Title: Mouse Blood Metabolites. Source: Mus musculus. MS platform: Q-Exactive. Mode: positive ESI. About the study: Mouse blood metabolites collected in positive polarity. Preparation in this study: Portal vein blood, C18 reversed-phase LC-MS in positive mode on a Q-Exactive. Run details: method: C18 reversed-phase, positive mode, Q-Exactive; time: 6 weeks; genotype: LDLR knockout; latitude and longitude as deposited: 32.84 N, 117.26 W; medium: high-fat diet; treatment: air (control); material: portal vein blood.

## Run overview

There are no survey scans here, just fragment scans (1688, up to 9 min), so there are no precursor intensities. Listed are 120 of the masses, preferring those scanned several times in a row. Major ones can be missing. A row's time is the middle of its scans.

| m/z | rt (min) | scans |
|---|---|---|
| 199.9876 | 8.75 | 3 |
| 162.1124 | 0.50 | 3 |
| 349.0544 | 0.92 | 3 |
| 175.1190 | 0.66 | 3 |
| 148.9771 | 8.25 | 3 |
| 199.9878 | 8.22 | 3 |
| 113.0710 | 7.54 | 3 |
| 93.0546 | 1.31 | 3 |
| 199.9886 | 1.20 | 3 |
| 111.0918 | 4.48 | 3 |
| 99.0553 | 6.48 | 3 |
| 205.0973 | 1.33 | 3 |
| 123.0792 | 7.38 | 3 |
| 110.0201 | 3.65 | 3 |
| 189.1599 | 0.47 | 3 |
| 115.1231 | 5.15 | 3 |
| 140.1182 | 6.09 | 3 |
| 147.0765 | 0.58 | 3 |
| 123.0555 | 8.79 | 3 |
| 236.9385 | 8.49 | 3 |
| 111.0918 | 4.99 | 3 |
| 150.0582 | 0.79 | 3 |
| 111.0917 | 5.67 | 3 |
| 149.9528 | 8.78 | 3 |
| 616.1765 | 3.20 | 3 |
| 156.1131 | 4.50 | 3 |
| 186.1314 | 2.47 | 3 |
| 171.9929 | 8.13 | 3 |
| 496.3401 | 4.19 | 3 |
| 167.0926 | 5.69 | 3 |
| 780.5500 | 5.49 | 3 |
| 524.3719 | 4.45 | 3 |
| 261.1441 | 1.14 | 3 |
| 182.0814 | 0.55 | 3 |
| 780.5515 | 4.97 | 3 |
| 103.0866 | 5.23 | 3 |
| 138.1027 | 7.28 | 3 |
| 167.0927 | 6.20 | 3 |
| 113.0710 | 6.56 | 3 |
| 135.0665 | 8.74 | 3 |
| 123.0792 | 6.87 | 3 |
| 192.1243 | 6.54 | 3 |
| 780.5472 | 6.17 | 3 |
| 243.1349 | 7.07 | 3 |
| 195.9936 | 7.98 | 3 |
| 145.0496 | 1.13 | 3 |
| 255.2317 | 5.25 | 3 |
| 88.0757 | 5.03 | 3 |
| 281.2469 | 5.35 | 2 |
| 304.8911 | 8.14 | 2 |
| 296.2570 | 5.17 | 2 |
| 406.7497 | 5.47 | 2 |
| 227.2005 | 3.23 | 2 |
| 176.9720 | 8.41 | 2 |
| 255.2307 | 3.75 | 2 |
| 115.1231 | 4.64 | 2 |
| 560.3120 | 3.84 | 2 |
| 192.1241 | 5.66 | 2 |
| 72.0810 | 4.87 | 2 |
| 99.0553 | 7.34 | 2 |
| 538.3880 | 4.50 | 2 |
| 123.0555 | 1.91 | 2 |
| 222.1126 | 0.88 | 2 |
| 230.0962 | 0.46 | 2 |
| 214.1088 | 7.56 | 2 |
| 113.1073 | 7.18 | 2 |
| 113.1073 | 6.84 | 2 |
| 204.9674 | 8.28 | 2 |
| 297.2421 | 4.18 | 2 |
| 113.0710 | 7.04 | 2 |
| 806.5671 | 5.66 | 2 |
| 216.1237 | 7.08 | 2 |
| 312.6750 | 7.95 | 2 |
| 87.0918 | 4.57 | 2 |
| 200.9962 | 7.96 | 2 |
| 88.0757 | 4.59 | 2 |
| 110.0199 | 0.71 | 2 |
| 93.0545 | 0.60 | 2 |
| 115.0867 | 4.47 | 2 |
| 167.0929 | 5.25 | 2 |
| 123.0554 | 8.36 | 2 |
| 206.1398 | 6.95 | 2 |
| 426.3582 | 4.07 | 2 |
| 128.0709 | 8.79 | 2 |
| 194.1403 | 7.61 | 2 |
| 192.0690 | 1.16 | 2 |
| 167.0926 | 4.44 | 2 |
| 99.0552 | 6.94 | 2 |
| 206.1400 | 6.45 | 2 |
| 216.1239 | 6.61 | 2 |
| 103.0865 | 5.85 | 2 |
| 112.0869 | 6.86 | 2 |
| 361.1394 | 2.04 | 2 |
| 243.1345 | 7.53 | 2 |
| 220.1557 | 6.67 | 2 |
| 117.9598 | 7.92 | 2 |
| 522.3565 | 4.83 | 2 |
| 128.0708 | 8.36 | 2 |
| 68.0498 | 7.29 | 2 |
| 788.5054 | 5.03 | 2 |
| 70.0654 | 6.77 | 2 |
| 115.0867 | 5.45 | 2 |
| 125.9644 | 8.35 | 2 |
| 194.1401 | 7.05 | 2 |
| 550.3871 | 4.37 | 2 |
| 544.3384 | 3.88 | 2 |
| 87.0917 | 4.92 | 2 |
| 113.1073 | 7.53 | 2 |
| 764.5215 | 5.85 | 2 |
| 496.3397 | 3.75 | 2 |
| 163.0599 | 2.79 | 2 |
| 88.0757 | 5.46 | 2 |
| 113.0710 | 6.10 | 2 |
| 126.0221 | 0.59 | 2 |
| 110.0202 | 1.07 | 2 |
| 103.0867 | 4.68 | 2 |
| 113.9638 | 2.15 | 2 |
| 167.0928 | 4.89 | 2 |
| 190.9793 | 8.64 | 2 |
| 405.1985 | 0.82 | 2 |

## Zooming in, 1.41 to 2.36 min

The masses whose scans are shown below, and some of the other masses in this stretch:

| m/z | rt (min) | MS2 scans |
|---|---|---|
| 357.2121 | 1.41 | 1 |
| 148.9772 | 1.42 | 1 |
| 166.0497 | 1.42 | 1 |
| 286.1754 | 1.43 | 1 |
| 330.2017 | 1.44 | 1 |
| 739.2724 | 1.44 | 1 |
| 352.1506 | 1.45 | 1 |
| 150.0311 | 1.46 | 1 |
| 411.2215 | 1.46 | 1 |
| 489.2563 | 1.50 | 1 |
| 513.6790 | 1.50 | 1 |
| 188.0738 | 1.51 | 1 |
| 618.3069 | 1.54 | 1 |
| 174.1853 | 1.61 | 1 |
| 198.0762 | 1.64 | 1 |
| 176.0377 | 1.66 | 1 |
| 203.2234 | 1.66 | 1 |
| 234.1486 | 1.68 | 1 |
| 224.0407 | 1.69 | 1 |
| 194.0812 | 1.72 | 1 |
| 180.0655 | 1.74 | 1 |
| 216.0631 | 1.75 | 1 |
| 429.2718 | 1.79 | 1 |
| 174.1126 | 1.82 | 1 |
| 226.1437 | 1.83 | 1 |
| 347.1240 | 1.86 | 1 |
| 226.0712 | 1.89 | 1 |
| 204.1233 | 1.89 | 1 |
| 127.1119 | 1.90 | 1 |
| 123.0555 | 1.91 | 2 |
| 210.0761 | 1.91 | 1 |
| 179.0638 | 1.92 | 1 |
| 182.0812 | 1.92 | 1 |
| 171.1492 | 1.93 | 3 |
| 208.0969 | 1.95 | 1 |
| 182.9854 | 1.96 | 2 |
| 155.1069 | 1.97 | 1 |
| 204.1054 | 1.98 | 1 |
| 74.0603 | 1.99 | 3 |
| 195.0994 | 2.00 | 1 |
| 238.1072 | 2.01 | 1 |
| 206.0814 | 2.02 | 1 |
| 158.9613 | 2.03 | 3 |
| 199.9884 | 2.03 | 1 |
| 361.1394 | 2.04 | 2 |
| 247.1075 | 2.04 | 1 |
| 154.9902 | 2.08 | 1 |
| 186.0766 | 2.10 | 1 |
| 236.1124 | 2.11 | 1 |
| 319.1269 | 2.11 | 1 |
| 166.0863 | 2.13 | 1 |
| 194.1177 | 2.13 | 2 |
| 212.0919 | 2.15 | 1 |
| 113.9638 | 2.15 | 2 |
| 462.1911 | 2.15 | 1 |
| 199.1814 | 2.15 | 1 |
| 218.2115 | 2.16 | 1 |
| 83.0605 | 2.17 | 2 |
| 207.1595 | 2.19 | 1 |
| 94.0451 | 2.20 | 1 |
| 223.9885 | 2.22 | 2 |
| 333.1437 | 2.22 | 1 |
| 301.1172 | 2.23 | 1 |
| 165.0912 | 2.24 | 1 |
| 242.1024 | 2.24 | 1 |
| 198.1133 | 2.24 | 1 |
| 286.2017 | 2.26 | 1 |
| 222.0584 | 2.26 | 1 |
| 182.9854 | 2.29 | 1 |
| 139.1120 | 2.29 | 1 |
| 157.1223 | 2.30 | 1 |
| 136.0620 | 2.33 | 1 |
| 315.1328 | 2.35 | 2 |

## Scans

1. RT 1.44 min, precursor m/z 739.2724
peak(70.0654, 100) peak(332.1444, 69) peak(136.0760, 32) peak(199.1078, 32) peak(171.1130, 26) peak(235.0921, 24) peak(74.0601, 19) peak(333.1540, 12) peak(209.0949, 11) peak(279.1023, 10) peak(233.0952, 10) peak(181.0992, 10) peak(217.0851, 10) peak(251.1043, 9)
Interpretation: Fragments with one fitting formula: 136.0760 C8H10NO+, 74.0601 C3H8NO+, 70.0654 C4H8N+. Often a marker: 136.0760 (tyrosine immonium), 70.0654 (proline immonium); isomers are possible.

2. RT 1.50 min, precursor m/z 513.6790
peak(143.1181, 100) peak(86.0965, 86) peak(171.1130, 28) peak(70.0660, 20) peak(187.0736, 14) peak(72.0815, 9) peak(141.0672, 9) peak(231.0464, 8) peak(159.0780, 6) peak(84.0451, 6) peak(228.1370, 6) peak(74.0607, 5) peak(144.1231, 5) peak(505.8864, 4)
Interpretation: Fragments with one fitting formula: 143.1181 C7H15N2O+, 86.0965 C5H12N+, 84.0451 C4H6NO+, 74.0607 C3H8NO+, 72.0815 C4H10N+, 70.0660 C4H8N+. Often a marker: 86.0965 (leucine or isoleucine immonium), 70.0660 (proline immonium); isomers are possible.

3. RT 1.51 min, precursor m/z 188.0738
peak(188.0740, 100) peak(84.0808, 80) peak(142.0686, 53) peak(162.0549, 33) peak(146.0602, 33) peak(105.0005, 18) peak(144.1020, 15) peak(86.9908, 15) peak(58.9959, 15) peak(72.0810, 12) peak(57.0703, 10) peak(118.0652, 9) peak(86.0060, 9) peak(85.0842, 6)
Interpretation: C8H14NO2S+; most likely C8H13NO2S as [M+H]+. No structure assigned. Class: Carboxylic acids and derivatives.
Peak assignments: 57.0703 C4H9+ (loss of C4H5NO2S); 58.9959 C2H3S+ (loss of C6H11NO2); 72.0810 C4H10N+ (loss of C4H4O2S); 84.0808 C5H10N+ (loss of C3H4O2S); 86.0060 C3H4NS+ (loss of C5H10O2); 86.9908 C3H3OS+ (loss of C5H11NO); 105.0005 C3H5O2S+ (loss of C5H9N); 118.0652 C8H8N+; 142.0686 C7H12NS+ (loss of CH2O2); 144.1020 C7H14NO2+ (loss of CS); 188.0740 C8H14NO2S+ (precursor)
Structure candidates for C8H13NO2S [M+H]+, most likely first: CCCCC1=NC(C(=O)O)CS1 (in silico): 0.14; CC(C)CC1=NC(C(=O)O)CS1: 0.12; 2-butan-2-yl-4,5-dihydro-1,3-thiazole-4-carboxylic acid, CCC(C)C1=NC(C(=O)O)CS1: 0.09; other: 0.65

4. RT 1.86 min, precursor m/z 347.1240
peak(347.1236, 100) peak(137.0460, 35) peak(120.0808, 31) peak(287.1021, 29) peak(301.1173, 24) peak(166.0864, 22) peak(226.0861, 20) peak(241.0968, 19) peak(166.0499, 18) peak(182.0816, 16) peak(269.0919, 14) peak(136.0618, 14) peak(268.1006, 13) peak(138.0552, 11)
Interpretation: Ion formula probably C17H19N2O6+.
Peak assignments: 120.0808 C8H10N+; 138.0552 C7H8NO2+; 166.0499 C8H8NO3+ (loss of C9H11NO3); 166.0864 C9H12NO2+ (loss of C8H7NO4); 182.0816 C9H12NO3+ (loss of C8H7NO3); 226.0861 C14H12NO2+ (loss of C3H7NO4); 241.0968 C14H13N2O2+ (loss of C3H6O4); 269.0919 C15H13N2O3+ (loss of C2H6O3); 287.1021 C15H15N2O4+ (loss of C2H4O2); 301.1173 C16H17N2O4+ (loss of CH2O2); 347.1236 C17H19N2O6+ (precursor)
Structure candidates for C17H18N2O6 [M+H]+, most likely first: Miraxanthin V, O=C(O)C1=CC(=CC=NCCc2ccc(O)c(O)c2)CC(C(=O)O)N1: 0.18; O=Cc1cc(CCC(=O)O)c(Cc2[nH]c(C=O)cc2CCC(=O)O)[nH]1: 0.05; O=C(O)C(Cc1ccccc1)NC(=O)C1C(=CCO)OC2CC(=O)N21 (in silico): 0.04; other: 0.73

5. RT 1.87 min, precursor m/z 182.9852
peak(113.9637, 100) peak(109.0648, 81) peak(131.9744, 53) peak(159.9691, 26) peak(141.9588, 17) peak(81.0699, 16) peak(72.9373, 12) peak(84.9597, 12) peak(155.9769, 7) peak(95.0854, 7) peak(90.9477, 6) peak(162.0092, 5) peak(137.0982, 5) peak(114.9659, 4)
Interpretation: Reads as iron adduct ion (FeC5H7N2O2+). A better scan would help confirm this.

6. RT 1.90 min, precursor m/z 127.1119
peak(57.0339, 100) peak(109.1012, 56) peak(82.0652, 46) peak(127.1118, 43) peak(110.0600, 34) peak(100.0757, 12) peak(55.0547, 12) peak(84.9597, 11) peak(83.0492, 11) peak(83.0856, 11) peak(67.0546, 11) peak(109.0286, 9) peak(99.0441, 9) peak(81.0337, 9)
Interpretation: C8H15O+; most likely C8H14O as [M+H]+. No structure assigned.
Peak assignments: 55.0547 C4H7+ (loss of C4H8O); 57.0339 C3H5O+ (loss of C5H10); 67.0546 C5H7+ (loss of C3H8O); 83.0492 C5H7O+ (loss of C3H8); 83.0856 C6H11+ (loss of C2H4O); 109.1012 C8H13+ (loss of H2O); 127.1118 C8H15O+ (precursor)
Structure candidates for C8H14O [M+H]+, most likely first: octenal, CCCCCC=CC=O: 0.47; Oct-1-en-3-one, C=CC(=O)CCCCC: 0.05; 5-methylhept-2-enal, CCC(C)CC=CC=O: 0.04; 4-ethylhex-2-enal, CCC(C=CC=O)CC: 0.03; other: 0.41

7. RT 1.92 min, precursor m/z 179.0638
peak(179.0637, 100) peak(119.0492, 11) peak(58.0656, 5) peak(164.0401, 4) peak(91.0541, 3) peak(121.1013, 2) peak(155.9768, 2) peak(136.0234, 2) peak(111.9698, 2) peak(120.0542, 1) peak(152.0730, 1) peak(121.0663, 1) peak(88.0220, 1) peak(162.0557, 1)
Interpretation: Ion formula probably C9H11N2S+. This spectrum alone may not be enough to confirm it.

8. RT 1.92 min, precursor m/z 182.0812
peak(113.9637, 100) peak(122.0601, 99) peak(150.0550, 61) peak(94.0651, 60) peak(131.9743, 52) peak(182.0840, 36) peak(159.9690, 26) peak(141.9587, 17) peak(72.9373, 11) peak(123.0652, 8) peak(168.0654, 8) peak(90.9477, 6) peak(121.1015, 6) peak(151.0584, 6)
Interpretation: C9H12NO3+; most likely C9H11NO3 as [M+H]+. No structure assigned.
Peak assignments: 94.0651 C6H8N+ (loss of C3H4O3); 122.0601 C7H8NO+ (loss of C2H4O2); 150.0550 C8H8NO2+ (loss of CH4O); 168.0654 C8H10NO3+ (loss of CH2)

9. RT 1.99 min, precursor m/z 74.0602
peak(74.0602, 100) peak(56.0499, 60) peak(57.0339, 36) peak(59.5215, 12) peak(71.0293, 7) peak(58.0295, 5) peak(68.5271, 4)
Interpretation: C3H8NO+; most likely C3H7NO as [M+H]+. No structure assigned.
Peak assignments: 56.0499 C3H6N+ (loss of H2O); 57.0339 C3H5O+ (loss of NH3); 58.0295 C2H4NO+ (loss of CH4); 74.0602 C3H8NO+ (precursor)
Structure candidates for C3H7NO [M+H]+, most likely first: Aminoacetone, CC(=O)CN: 0.39; Propanamide, CCC(N)=O: 0.04; 3-Aminopropanal, NCCC=O: 0.03; other: 0.54

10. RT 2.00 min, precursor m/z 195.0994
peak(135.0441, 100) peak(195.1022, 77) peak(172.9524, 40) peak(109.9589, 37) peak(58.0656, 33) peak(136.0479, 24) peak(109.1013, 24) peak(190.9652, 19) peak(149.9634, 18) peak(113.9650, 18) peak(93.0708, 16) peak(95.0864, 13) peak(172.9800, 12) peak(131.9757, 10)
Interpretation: C11H15O3+; most likely C11H14O3 as [M+H]+. No structure assigned.

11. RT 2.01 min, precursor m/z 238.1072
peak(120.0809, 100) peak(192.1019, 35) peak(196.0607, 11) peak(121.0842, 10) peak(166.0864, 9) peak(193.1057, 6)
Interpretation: [M+H]+ of C12H15NO4; best candidate, uncertain: N-lactoyl-phenylalanine, CC(O)C(=O)NC(Cc1ccccc1)C(=O)O. Class: Carboxylic acids and derivatives.
Peak assignments: 120.0809 C8H10N+ (loss of C4H6O4); 166.0864 C9H12NO2+ (loss of C3H4O2); 192.1019 C11H14NO2+ (loss of CH2O2); 196.0607 C9H10NO4+ (loss of C3H6)
Structure candidates for C12H15NO4 [M+H]+, most likely first: N-lactoyl-phenylalanine, CC(O)C(=O)NC(Cc1ccccc1)C(=O)O: 0.59; 3-hydroxypropionyl phenylalanine, O=C(CCO)NC(Cc1ccccc1)C(=O)O: 0.07; other: 0.34

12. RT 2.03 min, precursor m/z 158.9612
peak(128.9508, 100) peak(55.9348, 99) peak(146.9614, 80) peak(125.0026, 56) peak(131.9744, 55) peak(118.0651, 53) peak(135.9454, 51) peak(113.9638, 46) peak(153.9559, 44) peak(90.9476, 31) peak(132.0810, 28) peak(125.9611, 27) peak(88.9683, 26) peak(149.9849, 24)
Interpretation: Likely inorganic or metal-containing ion.

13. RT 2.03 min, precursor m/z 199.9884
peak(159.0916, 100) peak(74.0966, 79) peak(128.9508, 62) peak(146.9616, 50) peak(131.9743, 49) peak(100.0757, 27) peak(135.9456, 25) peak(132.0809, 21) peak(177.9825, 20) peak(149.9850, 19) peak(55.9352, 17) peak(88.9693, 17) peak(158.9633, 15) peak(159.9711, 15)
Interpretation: Likely inorganic or metal-containing ion.

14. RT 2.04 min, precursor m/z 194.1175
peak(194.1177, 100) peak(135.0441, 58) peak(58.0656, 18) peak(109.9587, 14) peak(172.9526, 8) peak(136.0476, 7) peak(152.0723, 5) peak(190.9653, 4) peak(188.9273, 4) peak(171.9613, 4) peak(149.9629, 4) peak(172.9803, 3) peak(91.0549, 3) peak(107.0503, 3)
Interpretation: Ion formula probably C11H16NO2+.
Peak assignments: 58.0656 C3H8N+ (loss of C8H8O2); 91.0549 C7H7+ (loss of C4H9NO2); 135.0441 C8H7O2+ (loss of C3H9N); 194.1177 C11H16NO2+ (precursor)
Structure candidates for C11H16NO2 [M]+, most likely first: (4-carboxyphenyl)methyl-trimethylazanium, C[N+](C)(C)Cc1ccc(C(=O)O)cc1: 0.26; (3-carboxyphenyl)methyl-trimethylazanium, C[N+](C)(C)Cc1cccc(C(=O)O)c1: 0.03; other: 0.71

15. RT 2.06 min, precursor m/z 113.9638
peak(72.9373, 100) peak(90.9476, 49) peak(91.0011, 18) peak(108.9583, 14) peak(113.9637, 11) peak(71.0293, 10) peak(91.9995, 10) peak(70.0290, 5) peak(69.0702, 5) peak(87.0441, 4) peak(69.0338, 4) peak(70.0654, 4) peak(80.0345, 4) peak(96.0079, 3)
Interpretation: Reads as iron adduct ion (FeC2H4NO+).

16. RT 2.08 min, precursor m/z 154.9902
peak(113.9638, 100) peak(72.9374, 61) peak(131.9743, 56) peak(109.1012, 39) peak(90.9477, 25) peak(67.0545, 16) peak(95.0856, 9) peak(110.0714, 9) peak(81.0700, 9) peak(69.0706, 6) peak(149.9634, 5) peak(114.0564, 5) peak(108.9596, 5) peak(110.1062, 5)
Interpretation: Likely inorganic or metal-containing ion.

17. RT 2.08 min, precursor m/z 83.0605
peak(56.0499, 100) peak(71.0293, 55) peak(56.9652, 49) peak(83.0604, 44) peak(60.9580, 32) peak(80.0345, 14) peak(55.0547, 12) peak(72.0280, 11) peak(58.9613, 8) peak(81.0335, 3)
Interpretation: Ion formula C4H7N2+; adduct and structure open. A better scan would help confirm this.

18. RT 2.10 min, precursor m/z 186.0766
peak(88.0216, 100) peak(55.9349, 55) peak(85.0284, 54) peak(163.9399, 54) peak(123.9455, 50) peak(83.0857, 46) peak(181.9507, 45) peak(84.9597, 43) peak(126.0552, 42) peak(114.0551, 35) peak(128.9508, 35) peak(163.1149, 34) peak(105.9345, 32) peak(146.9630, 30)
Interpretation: Ion formula C8H12NO4+; adduct and structure open. Some main peaks are unassigned, so the spectrum may be mixed.

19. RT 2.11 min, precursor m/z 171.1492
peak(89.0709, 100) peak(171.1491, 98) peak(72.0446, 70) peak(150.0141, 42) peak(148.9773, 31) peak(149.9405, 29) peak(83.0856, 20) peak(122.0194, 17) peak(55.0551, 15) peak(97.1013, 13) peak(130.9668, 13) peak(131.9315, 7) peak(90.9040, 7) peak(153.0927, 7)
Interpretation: [M+H]+ of C9H18N2O; best candidate, uncertain: 3-Cyclohexyl-1,1-dimethylurea, CN(C)C(=O)NC1CCCCC1.
Peak assignments: 55.0551 C4H7+ (loss of C5H12N2O); 72.0446 C3H6NO+ (loss of C6H13N); 83.0856 C6H11+ (loss of C3H8N2O); 89.0709 C3H9N2O+ (loss of C6H10); 97.1013 C7H13+ (loss of C2H6N2O); 171.1491 C9H19N2O+ (precursor)
Structure candidates for C9H18N2O [M+H]+, most likely first: 3-Cyclohexyl-1,1-dimethylurea, CN(C)C(=O)NC1CCCCC1: 0.53; other: 0.47

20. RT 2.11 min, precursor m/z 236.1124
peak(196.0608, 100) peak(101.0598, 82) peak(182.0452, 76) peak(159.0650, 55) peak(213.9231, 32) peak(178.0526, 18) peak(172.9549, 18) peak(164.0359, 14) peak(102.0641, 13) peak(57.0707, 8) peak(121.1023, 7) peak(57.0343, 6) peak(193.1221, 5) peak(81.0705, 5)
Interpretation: Ion formula probably C9H18NO6+. Some main peaks are unassigned, so the spectrum may be mixed.

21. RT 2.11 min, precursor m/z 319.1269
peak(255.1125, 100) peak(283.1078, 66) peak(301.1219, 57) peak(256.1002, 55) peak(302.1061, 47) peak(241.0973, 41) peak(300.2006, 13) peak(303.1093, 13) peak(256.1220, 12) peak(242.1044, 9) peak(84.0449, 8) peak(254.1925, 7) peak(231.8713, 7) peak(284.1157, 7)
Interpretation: C16H19N2O5+; most likely C16H18N2O5 as [M+H]+. No structure assigned.
Peak assignments: 84.0449 C4H6NO+; 241.0973 C14H13N2O2+ (loss of C2H6O3); 255.1125 C15H15N2O2+ (loss of CH2O2 + H2O); 256.1220 C15H16N2O2+•; 283.1078 C16H15N2O3+ (loss of 2 H2O)
Structure candidates for C16H18N2O5 [M+H]+, most likely first: C=CC1=C(C)C(=O)NC1=CC1(O)NC(=O)C(CCC(=O)O)=C1C: 0.16; C=CC1=C(C)C(=O)NC1(O)C=C1NC(=O)C(CCC(=O)O)=C1C: 0.15; C=CC1=C(C)C(O)(C=C2NC(=O)C(CCC(=O)O)=C2C)NC1=O: 0.12; C=CC1=C(C)C(=CC2(O)NC(=O)C(CCC(=O)O)=C2C)NC1=O: 0.12; other: 0.45

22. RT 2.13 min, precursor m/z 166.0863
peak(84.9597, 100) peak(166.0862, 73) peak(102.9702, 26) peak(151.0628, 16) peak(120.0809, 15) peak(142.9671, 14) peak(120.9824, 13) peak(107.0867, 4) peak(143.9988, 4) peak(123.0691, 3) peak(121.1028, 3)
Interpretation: Ion formula C9H12NO2+; adduct and structure open. Some main peaks are unassigned, so the spectrum may be mixed.

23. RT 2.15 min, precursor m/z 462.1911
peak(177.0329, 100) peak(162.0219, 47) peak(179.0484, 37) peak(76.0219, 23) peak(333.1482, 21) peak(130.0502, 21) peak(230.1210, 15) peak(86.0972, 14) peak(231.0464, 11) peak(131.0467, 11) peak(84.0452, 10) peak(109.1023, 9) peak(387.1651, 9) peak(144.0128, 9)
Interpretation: C19H32N3O8S+; most likely C19H31N3O8S as [M+H]+. No structure assigned. Class: Carboxylic acids and derivatives.
Peak assignments: 76.0219 C2H6NS+; 84.0452 C4H6NO+; 86.0972 C5H12N+; 130.0502 C5H8NO3+; 162.0219 C5H8NO3S+; 230.1210 C11H20NO2S+; 333.1482 C14H25N2O5S+ (loss of C5H7NO3)

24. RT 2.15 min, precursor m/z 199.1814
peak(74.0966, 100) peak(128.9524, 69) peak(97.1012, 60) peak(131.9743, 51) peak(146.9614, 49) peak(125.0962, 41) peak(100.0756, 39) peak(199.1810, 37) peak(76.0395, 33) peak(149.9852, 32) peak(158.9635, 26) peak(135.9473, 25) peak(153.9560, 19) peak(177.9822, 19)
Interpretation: C11H23N2O+; most likely C11H22N2O as [M+H]+. No structure assigned. Some main peaks are unassigned, so the spectrum may be mixed.

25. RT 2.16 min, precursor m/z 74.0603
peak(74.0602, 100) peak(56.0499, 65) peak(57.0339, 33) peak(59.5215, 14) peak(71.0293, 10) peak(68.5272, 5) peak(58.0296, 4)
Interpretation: C3H8NO+; most likely C3H7NO as [M+H]+. No structure assigned.
Peak assignments: 56.0499 C3H6N+ (loss of H2O); 57.0339 C3H5O+ (loss of NH3); 58.0296 C2H4NO+ (loss of CH4); 74.0602 C3H8NO+ (precursor)
Structure candidates for C3H7NO [M+H]+, most likely first: Aminoacetone, CC(=O)CN: 0.39; Propanamide, CCC(N)=O: 0.04; 3-Aminopropanal, NCCC=O: 0.03; other: 0.54

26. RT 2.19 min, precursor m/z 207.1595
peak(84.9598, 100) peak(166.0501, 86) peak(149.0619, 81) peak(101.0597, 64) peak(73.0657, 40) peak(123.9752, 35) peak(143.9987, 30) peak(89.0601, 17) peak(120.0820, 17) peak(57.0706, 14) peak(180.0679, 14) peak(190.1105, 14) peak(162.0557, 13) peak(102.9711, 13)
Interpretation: Fragments with one fitting formula: 89.0601 C4H9O2+, 73.0657 C4H9O+, 57.0706 C4H9+. Often a marker: 89.0601 (polyethylene glycol unit); isomers are possible.

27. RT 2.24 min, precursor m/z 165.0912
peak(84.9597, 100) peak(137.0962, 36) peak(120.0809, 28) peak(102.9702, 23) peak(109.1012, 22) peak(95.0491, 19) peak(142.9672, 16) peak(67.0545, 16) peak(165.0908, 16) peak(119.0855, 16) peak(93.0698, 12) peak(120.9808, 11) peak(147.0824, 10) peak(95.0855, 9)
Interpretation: Losses from the precursor: CO to 137.0962, CH2O2 to 119.0855. Fragments with one fitting formula: 120.0809 C8H10N+, 119.0855 C9H11+, 109.1012 C8H13+, 95.0855 C7H11+, 93.0698 C7H9+, 67.0545 C5H7+. Often a marker: 120.0809 (phenylalanine immonium); isomers are possible.

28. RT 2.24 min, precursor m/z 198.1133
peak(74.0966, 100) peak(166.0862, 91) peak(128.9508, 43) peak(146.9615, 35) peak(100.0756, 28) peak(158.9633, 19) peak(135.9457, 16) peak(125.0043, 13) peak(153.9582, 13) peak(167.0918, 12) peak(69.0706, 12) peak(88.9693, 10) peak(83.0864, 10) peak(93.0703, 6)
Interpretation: Losses from the precursor: CH4O to 166.0862, C5H7NO3 to 69.0706. Fragments with one fitting formula: 93.0703 C7H9+, 83.0864 C6H11+, 74.0966 C4H12N+, 69.0706 C5H9+.

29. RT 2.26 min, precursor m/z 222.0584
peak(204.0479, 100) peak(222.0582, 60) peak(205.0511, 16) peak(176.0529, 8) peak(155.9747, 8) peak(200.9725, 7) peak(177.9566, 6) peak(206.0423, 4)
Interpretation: C11H12NO2S+; most likely C11H11NO2S as [M+H]+. No structure assigned.
Peak assignments: 176.0529 C10H10NS+ (loss of CH2O2); 204.0479 C11H10NOS+ (loss of H2O); 222.0582 C11H12NO2S+ (precursor)

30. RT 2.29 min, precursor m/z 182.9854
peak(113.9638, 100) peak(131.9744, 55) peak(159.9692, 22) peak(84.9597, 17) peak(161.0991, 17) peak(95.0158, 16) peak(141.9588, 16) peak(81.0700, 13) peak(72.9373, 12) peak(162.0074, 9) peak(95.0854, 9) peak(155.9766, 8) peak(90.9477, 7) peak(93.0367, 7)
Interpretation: Likely inorganic or metal-containing ion.

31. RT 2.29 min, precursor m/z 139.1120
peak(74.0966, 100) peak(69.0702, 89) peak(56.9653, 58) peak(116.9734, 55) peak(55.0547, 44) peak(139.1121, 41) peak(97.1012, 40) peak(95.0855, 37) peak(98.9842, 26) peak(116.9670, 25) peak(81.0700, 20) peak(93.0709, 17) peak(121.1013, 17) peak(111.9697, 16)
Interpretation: Ion formula C9H15O+; adduct and structure open.

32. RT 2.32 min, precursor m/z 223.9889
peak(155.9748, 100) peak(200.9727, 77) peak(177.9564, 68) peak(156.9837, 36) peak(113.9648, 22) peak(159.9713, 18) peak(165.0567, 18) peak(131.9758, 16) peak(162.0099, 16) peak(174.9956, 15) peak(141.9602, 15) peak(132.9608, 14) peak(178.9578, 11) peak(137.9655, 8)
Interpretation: Likely inorganic or metal-containing ion.

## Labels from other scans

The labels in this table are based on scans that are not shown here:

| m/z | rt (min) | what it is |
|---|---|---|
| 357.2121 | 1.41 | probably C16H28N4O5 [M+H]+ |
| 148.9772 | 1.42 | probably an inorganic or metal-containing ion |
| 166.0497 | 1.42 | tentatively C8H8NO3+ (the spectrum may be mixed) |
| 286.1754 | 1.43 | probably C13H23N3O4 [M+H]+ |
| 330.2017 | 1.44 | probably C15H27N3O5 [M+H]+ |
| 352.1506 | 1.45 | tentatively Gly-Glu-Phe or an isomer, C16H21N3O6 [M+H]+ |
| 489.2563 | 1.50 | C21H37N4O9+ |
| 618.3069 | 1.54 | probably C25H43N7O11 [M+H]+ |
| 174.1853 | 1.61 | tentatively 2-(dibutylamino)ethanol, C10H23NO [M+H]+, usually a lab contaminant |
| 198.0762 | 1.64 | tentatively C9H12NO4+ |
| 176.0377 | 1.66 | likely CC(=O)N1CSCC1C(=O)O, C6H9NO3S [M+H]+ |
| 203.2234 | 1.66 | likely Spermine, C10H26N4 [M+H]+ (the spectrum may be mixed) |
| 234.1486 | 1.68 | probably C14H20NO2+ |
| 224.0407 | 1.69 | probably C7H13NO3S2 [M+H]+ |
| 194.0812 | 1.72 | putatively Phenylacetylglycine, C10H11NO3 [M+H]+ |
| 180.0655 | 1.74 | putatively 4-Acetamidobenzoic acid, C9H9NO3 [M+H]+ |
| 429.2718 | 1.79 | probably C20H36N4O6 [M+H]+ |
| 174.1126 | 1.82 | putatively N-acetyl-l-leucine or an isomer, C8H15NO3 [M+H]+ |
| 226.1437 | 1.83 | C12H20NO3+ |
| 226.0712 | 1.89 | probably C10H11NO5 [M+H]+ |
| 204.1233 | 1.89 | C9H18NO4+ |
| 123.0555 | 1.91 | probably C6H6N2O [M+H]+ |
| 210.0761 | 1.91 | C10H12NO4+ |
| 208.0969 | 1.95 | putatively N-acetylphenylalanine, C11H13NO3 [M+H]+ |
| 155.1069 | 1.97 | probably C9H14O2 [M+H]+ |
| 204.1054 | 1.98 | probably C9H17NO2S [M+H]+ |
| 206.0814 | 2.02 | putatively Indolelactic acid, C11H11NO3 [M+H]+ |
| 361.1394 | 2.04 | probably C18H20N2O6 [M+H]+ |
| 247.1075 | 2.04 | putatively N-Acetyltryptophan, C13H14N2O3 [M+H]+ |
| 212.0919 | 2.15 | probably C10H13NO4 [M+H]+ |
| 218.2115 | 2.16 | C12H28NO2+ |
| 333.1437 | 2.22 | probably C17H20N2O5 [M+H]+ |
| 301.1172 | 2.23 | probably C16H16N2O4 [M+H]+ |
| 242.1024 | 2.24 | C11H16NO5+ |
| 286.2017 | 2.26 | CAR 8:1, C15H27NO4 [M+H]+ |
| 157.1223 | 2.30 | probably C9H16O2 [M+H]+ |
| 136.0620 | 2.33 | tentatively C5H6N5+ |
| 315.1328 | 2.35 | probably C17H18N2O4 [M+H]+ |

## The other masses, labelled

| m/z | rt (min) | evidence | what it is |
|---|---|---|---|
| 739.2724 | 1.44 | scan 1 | unassigned |
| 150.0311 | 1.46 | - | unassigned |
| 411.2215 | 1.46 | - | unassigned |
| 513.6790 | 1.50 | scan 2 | unassigned |
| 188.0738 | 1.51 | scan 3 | probably C8H13NO2S [M+H]+ |
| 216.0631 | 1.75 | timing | probably [M+Na]+ of the molecule that gives 194.0812 (putatively Phenylacetylglycine) |
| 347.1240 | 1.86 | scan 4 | tentatively C17H19N2O6+ |
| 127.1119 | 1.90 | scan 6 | probably C8H14O [M+H]+ |
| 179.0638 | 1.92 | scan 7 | tentatively C9H11N2S+ |
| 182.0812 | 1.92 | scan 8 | probably C9H11NO3 [M+H]+ |
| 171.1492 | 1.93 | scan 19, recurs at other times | tentatively 3-Cyclohexyl-1,1-dimethylurea, C9H18N2O [M+H]+ (perhaps background, or a peak's tail) |
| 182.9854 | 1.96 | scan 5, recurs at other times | probably an iron adduct ion (perhaps background, or a peak's tail) |
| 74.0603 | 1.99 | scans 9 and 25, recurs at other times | probably C3H7NO [M+H]+ (perhaps background, or a peak's tail) |
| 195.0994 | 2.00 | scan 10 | probably C11H14O3 [M+H]+ |
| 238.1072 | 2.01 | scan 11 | tentatively N-lactoyl-phenylalanine, C12H15NO4 [M+H]+ |
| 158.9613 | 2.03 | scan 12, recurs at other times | probably an inorganic or metal-containing ion (perhaps background, or a peak's tail) |
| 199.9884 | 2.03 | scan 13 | probably an inorganic or metal-containing ion |
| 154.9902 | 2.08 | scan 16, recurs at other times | probably an inorganic or metal-containing ion (perhaps background, or a peak's tail) |
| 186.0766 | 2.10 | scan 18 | probably C8H12NO4+ (the spectrum may be mixed) |
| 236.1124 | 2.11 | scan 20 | tentatively C9H18NO6+ (the spectrum may be mixed) |
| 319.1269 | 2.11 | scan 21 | probably C16H18N2O5 [M+H]+ |
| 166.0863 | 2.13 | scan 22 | probably C9H12NO2+ (the spectrum may be mixed) |
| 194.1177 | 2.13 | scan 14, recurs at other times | tentatively C11H16NO2+ (perhaps background, or a peak's tail) |
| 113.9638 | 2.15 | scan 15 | probably an iron adduct ion |
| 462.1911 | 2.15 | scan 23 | probably C19H31N3O8S [M+H]+ |
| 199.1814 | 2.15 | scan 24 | probably C11H22N2O [M+H]+ (the spectrum may be mixed) |
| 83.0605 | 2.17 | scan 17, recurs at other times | probably C4H7N2+ (perhaps background, or a peak's tail) |
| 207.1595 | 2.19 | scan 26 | unassigned |
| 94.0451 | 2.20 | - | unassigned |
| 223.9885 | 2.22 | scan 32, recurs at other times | probably an inorganic or metal-containing ion (perhaps background, or a peak's tail) |
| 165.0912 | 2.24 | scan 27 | unassigned |
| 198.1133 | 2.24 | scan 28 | unassigned |
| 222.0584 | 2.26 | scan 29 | probably C11H11NO2S [M+H]+ |
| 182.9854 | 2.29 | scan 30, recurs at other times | probably an inorganic or metal-containing ion (perhaps background, or a peak's tail) |
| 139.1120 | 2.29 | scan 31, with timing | probably [M+H-H2O]+ of the molecule that gives 157.1223 (C9H16O2) |

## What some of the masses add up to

- At 1.72 min, 2 masses probably come from one molecule, putatively Phenylacetylglycine (C10H11NO3): 194.0812 [M+H]+ and 216.0631 [M+Na]+.
- At 2.30 min, 2 masses probably come from one molecule, C9H16O2: 157.1223 [M+H]+ and 139.1120 [M+H-H2O]+.